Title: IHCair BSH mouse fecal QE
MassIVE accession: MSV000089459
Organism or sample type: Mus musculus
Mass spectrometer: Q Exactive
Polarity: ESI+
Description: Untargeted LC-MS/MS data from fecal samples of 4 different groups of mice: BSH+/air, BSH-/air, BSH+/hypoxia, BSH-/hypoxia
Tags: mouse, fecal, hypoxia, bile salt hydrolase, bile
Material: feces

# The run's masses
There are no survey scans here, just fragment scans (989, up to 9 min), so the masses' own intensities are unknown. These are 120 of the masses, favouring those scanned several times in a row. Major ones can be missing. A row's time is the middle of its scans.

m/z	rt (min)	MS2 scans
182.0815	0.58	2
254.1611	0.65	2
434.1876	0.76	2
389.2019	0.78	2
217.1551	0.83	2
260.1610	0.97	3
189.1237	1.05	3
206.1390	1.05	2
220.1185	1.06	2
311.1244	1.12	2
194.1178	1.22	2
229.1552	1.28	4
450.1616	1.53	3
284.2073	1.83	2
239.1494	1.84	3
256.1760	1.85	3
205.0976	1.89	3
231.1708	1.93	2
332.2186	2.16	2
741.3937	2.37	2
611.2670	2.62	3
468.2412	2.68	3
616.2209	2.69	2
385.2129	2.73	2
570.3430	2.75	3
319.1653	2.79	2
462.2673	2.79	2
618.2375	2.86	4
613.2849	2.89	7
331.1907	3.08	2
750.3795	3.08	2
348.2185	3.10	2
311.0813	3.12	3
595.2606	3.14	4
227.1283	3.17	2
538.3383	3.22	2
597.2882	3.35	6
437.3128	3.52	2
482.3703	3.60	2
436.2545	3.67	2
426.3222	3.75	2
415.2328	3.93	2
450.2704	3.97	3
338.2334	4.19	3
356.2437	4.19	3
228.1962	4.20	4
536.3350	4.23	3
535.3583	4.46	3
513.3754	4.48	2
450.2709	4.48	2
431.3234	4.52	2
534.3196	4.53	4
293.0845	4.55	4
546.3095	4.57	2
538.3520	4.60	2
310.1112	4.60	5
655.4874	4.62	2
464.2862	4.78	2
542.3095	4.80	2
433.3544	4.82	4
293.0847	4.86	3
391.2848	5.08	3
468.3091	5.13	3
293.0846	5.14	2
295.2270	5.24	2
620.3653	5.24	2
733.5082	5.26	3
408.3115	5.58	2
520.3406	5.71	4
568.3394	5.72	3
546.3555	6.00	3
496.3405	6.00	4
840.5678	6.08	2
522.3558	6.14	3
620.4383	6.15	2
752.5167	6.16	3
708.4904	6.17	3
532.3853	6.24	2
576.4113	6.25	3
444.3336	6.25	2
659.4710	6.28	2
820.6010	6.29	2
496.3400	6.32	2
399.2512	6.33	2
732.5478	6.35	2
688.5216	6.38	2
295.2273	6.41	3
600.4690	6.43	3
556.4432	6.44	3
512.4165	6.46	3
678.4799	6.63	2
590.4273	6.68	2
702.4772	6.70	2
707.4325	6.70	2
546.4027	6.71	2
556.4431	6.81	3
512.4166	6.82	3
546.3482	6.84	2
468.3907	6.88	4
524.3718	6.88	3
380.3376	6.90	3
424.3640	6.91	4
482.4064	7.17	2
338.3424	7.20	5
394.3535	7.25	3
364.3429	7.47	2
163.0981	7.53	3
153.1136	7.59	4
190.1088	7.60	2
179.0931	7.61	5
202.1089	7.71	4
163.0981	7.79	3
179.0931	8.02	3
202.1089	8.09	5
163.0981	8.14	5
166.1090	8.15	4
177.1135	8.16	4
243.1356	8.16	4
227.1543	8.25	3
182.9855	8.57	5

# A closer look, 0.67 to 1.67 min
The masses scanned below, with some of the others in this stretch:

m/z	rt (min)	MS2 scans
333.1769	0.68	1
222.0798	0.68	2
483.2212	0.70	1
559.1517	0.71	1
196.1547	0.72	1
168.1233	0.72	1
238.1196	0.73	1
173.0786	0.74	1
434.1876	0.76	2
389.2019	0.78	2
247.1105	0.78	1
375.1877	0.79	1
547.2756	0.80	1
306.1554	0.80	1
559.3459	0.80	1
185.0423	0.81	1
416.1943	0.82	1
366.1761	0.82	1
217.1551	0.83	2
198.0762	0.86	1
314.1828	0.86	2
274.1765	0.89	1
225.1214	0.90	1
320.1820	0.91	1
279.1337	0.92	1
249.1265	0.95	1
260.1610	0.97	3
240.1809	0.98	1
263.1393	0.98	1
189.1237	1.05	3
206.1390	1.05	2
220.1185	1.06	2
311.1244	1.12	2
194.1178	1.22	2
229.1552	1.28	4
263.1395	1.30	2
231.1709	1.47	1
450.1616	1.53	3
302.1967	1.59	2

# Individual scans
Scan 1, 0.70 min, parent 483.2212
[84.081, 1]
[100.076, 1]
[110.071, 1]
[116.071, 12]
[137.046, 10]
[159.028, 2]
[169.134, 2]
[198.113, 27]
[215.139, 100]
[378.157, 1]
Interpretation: Small ions: 137.046 C5H5N4O+, 116.071 C5H10NO2+.

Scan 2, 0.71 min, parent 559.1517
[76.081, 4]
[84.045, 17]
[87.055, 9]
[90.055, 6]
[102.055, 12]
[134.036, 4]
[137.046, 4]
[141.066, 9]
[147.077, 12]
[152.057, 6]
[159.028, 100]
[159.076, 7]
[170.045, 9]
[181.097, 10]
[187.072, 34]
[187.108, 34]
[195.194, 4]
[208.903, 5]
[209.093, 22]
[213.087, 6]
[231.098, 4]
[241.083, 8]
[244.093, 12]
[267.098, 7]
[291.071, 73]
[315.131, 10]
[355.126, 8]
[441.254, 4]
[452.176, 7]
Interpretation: [2M+Na]+ of C10H12N4O5, probably Inosine, O=c1nc[nH]c2c1ncn2C1OC(CO)C(O)C1O. Another ion of the same compound would help confirm this. Estimated probability 0.73.
Peak formulas, by exact mass:
244.093 = C9H14N3O5+
209.093 = C10H13N2O3+
187.108 = C8H15N2O3+
181.097 = C9H13N2O2+
170.045 = C7H8NO4+
159.076 = C6H11N2O3+
159.028 = C5H4N4NaO+
152.057 = C5H6N5O+
147.077 = C5H11N2O3+
141.066 = C6H9N2O2+
137.046 = C5H5N4O+ from *n1cnc2c(=O)nc[nH]c21
102.055 = C4H8NO2+
90.055 = C3H8NO2+
87.055 = C3H7N2O+
84.045 = C4H6NO+

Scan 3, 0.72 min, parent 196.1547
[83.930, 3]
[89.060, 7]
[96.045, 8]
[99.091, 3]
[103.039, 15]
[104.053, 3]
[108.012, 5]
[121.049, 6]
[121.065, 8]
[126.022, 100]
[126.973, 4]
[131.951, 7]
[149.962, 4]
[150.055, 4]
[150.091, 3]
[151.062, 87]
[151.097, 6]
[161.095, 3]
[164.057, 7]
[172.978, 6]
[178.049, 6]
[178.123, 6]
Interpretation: Not annotated.

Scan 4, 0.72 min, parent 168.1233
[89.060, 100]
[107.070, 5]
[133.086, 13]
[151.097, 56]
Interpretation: [M+NH4]+ of C6H14O4, probably Triethylene glycol, OCCOCCOCCO. Estimated probability 0.81. Likely class: Organooxygen compounds.
Peak formulas, by exact mass:
151.097 = C6H15O4+ (loss of NH3)
133.086 = C6H13O3+ (loss of H2O + NH3)
107.070 = C4H11O3+ from *OCCOCCO
89.060 = C4H9O2+ from *CCOCCO
Structure candidates for C6H14O4 [M+NH4]+, most likely first:
Triethylene glycol, OCCOCCOCCO 0.81
not listed 0.19

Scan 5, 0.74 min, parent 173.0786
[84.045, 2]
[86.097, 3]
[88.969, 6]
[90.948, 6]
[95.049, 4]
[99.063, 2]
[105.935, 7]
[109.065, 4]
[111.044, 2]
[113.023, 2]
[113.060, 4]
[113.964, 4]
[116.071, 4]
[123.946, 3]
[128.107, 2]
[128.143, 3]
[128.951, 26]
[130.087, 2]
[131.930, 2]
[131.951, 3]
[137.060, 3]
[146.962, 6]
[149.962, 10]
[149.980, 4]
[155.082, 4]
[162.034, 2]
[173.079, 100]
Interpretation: Appears at about the same time as scan 4, and together they fit one molecule, C6H14O4, as [M+NH4]+ there and [M+Na]+ here. Without that clue: Small ions: 116.071 C5H10NO2+, 113.023 C5H5O3+.

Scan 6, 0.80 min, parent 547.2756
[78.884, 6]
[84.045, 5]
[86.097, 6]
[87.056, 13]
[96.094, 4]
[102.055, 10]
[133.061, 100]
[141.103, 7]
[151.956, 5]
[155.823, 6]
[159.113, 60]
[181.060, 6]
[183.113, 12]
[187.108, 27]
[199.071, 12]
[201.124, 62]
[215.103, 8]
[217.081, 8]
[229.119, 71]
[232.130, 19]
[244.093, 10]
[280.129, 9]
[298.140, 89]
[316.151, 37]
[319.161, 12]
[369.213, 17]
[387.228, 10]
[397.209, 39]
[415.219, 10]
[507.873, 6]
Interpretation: Small ions: 159.113 C7H15N2O2+, 141.103 C7H13N2O+, 102.055 C4H8NO2+, 87.056 C3H7N2O+, 86.097 C5H12N+.

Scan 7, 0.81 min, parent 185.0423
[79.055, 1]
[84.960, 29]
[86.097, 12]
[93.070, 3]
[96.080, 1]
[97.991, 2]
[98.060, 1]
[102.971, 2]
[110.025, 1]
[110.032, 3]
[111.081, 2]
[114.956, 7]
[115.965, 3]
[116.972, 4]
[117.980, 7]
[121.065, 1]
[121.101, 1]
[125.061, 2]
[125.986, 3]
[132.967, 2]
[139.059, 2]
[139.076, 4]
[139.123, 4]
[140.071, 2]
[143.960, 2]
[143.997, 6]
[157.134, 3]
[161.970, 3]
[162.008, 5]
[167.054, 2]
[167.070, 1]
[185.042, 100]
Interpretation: Not annotated.

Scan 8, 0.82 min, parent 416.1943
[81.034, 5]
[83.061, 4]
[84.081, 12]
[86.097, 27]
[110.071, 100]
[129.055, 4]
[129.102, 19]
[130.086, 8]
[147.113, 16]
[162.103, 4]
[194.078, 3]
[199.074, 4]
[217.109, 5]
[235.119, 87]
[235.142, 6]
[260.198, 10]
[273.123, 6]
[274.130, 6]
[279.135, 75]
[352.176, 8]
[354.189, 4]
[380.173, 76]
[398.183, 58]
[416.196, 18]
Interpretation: [M+H]+ of C20H25N5O5; probably NC(Cc1cnc[nH]1)C(=O)N1CCCC1C(=O)NC(Cc1ccc(O)cc1)C(=O)O or a near isomer. Estimated probability 0.75.
Peak formulas, by exact mass:
416.196 = precursor
398.183 = C20H24N5O4+ (loss of H2O)
380.173 = C20H22N5O3+ (loss of 2 H2O)
352.176 = C19H22N5O2+ (loss of CH2O2 + H2O)
279.135 = C14H19N2O4+ (loss of C6H7N3O)
274.130 = C13H16N5O2+ (loss of C7H10O3)
273.123 = C15H17N2O3+ (loss of C5H9N3O2)
235.119 = C11H15N4O2+ (loss of C9H11NO3)
217.109 = C11H13N4O+ (loss of C9H13NO4)
162.103 = C9H12N3+
147.113 = C6H15N2O2+
130.086 = C6H12NO2+
129.102 = C6H13N2O+
129.055 = C6H9O3+
110.071 = C5H8N3+
86.097 = C5H12N+
84.081 = C5H10N+
81.034 = C5H5O+

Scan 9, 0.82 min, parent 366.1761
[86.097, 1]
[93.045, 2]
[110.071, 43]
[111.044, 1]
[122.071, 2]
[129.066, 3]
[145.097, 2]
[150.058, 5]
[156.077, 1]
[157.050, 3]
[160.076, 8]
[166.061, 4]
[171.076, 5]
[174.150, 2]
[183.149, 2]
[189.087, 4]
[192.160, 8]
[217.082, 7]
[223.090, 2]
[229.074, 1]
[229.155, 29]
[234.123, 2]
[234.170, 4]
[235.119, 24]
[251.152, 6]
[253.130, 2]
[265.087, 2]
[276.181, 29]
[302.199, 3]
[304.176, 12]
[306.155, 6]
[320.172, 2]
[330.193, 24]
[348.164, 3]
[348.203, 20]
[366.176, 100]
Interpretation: Mass differences fit C2H4O2 to 306.155. Small ions: 171.076 C7H11N2O3+, 129.066 C5H9N2O2+, 110.071 C5H8N3+. Commonly read as 110.071 (histidine immonium), though other structures fit.

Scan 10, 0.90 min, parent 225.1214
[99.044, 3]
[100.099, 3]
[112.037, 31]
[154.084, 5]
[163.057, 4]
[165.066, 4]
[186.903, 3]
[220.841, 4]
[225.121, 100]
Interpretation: C9H18N2NaO3+; most likely C9H18N2O3 as [M+Na]+. No structure assigned. This scan alone may not settle the call. Estimated probability 0.72.
Peak formulas, by exact mass:
225.121 = precursor
154.084 = C6H13NNaO2+ (loss of C3H5NO)
112.037 = C3H7NNaO2+ (loss of C6H11NO)
99.044 = C5H7O2+ (loss of C4H11N2NaO)
Structure candidates for C9H18N2O3 [M+Na]+, most likely first:
Leu-ala, CC(C)CC(N)C(=O)NC(C)C(=O)O 0.16
Ala-Leu, CC(C)CC(NC(=O)C(C)N)C(=O)O 0.04
not listed 0.80

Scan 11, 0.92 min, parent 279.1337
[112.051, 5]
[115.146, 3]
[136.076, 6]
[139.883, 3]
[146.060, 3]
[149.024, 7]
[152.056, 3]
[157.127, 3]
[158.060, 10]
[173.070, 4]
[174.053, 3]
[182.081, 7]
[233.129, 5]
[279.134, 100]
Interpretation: C14H19N2O4+; most likely C14H18N2O4 as [M+H]+. No structure assigned. This scan alone may not settle the call. Estimated probability 0.71.
Peak formulas, by exact mass:
279.134 = precursor
233.129 = C13H17N2O2+ (loss of CH2O2)
182.081 = C9H12NO3+ (loss of C5H7NO)
158.060 = C10H8NO+ (loss of C4H11NO3)
149.024 = C8H5O3+ (loss of C6H14N2O)
146.060 = C9H8NO+ (loss of C5H11NO3)
136.076 = C8H10NO+ (loss of C6H9NO3)
Structure candidates for C14H18N2O4 [M+H]+, most likely first:
NC(Cc1ccccc1)C(=O)N1CC(O)CC1C(=O)O 0.24
not listed 0.76

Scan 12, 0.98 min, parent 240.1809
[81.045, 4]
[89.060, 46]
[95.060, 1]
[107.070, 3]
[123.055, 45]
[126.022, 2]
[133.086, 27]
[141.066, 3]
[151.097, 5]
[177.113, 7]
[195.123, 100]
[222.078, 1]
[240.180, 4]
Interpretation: [M+NH4]+ of C10H22O5, probably 3,6,9,12-Tetraoxatetradecan-1-ol, CCOCCOCCOCCOCCO. Estimated probability 0.71. Likely class: Organooxygen compounds.
Peak formulas, by exact mass:
240.180 = precursor
195.123 = C8H19O5+ (loss of C2H7N)
177.113 = C8H17O4+
151.097 = C6H15O4+ from *OCCOCCOCCO
89.060 = C4H9O2+
Structure candidates for C10H22O5 [M+NH4]+, most likely first:
3,6,9,12-Tetraoxatetradecan-1-ol, CCOCCOCCOCCOCCO 0.71
not listed 0.29

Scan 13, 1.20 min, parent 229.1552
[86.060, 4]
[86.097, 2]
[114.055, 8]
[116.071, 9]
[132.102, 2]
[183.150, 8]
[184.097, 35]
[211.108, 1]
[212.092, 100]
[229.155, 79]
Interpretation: C11H21N2O3+; most likely C11H20N2O3 as [M+H]+. No structure assigned.

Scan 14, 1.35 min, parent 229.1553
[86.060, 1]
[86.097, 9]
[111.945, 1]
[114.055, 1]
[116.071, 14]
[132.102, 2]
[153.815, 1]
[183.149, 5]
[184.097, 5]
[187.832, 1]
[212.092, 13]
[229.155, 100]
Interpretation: [M+H]+ of C11H20N2O3; a weak lead is H-Ile-Pro-OH, CCC(C)C(N)C(=O)N1CCCC1C(=O)O or something close to it. Estimated probability 0.50. Likely class: Carboxylic acids and derivatives.
Peak formulas, by exact mass:
229.155 = precursor
184.097 = C9H14NO3+ (loss of C2H7N)
183.149 = C10H19N2O+ (loss of CH2O2)
132.102 = C6H14NO2+ (loss of C5H7NO)
116.071 = C5H10NO2+ (loss of C6H11NO)
114.055 = C5H8NO2+ (loss of C6H13NO)
86.097 = C5H12N+ (loss of C6H9NO3)
86.060 = C4H8NO+ (loss of C7H13NO2)

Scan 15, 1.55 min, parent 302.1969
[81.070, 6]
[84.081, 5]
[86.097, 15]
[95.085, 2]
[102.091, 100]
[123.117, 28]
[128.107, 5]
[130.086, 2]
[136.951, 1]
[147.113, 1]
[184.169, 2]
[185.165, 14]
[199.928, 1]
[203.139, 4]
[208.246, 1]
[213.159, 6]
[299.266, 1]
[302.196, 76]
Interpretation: Tentative composition C15H28NO5+. Estimated probability 0.74.
Peak formulas, by exact mass:
302.196 = precursor
128.107 = C7H14NO+ (loss of C8H14O4)
123.117 = C9H15+ (loss of C6H13NO5)
102.091 = C5H12NO+
86.097 = C5H12N+
84.081 = C5H10N+
81.070 = C6H9+
Structure candidates for C15H27NO5 [M+H]+, most likely first:
CC1(C)CC(OC(=O)CCC(=O)O)CC(C)(C)N1CCO 0.18
CCON1C(C)(C)CC(OC(=O)CCC(=O)O)CC1(C)C 0.05
not listed 0.77

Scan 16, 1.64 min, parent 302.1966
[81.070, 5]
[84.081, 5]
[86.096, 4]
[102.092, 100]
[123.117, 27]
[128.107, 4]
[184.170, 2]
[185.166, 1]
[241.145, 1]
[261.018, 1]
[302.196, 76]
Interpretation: [M+H]+ of C15H27NO5; best candidate, uncertain: CC1(C)CC(OC(=O)CCC(=O)O)CC(C)(C)N1CCO. Estimated probability 0.55.
Peak formulas, by exact mass:
302.196 = precursor
128.107 = C7H14NO+ (loss of C8H14O4)
123.117 = C9H15+ (loss of C6H13NO5)
102.092 = C5H12NO+
86.096 = C5H12N+
84.081 = C5H10N+
81.070 = C6H9+
Structure candidates for C15H27NO5 [M+H]+, most likely first:
CC1(C)CC(OC(=O)CCC(=O)O)CC(C)(C)N1CCO 0.55
CC1(C)CC(O)CC(C)(C)N1CCOC(=O)CCC(=O)O 0.07
CCON1C(C)(C)CC(OC(=O)CCC(=O)O)CC1(C)C 0.03
not listed 0.35

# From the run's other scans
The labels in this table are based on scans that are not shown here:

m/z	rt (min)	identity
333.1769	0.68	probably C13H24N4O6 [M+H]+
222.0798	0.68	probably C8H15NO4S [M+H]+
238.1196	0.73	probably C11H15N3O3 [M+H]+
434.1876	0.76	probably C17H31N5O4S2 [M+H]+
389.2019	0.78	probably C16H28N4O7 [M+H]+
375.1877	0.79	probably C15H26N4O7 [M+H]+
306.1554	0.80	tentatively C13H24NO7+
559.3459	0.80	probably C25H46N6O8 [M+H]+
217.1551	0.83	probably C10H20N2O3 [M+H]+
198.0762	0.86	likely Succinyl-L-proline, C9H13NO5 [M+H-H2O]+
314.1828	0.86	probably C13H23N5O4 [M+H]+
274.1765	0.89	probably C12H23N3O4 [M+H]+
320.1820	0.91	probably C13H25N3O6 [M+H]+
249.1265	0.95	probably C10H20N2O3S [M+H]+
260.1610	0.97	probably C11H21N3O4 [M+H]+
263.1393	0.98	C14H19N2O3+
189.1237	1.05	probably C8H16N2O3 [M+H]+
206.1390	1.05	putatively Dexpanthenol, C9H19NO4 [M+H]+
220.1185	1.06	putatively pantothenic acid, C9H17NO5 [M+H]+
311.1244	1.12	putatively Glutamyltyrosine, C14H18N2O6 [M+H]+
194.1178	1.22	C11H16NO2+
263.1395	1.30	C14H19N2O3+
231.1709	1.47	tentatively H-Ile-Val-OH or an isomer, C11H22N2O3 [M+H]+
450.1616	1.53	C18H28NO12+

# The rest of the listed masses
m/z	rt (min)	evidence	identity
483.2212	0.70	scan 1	unassigned
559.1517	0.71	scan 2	likely Inosine, C10H12N4O5 [2M+Na]+
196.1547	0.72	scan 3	unassigned
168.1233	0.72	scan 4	likely Triethylene glycol, C6H14O4 [M+NH4]+, usually a lab contaminant
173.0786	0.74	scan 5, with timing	probably [M+Na]+ of the molecule that gives 168.1233 (likely Triethylene glycol), usually a lab contaminant
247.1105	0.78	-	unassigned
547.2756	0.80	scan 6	unassigned
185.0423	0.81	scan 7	unassigned
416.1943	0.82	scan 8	likely NC(Cc1cnc[nH]1)C(=O)N1CCCC1C(=O)NC(Cc1ccc(O)cc1)C(=O)O or an isomer, C20H25N5O5 [M+H]+
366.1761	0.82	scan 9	unassigned
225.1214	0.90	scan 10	probably C9H18N2O3 [M+Na]+
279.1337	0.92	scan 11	probably C14H18N2O4 [M+H]+
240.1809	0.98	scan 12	likely 3,6,9,12-Tetraoxatetradecan-1-ol, C10H22O5 [M+NH4]+, usually a lab contaminant
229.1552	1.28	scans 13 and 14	tentatively H-Ile-Pro-OH or an isomer, C11H20N2O3 [M+H]+
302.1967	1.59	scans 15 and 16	tentatively CC1(C)CC(OC(=O)CCC(=O)O)CC(C)(C)N1CCO, C15H27NO5 [M+H]+, usually a lab contaminant

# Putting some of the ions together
- At 0.72 min, 2 masses probably come from one molecule, likely Triethylene glycol (C6H14O4), usually a lab contaminant: 168.1233 [M+NH4]+ and 173.0786 [M+Na]+.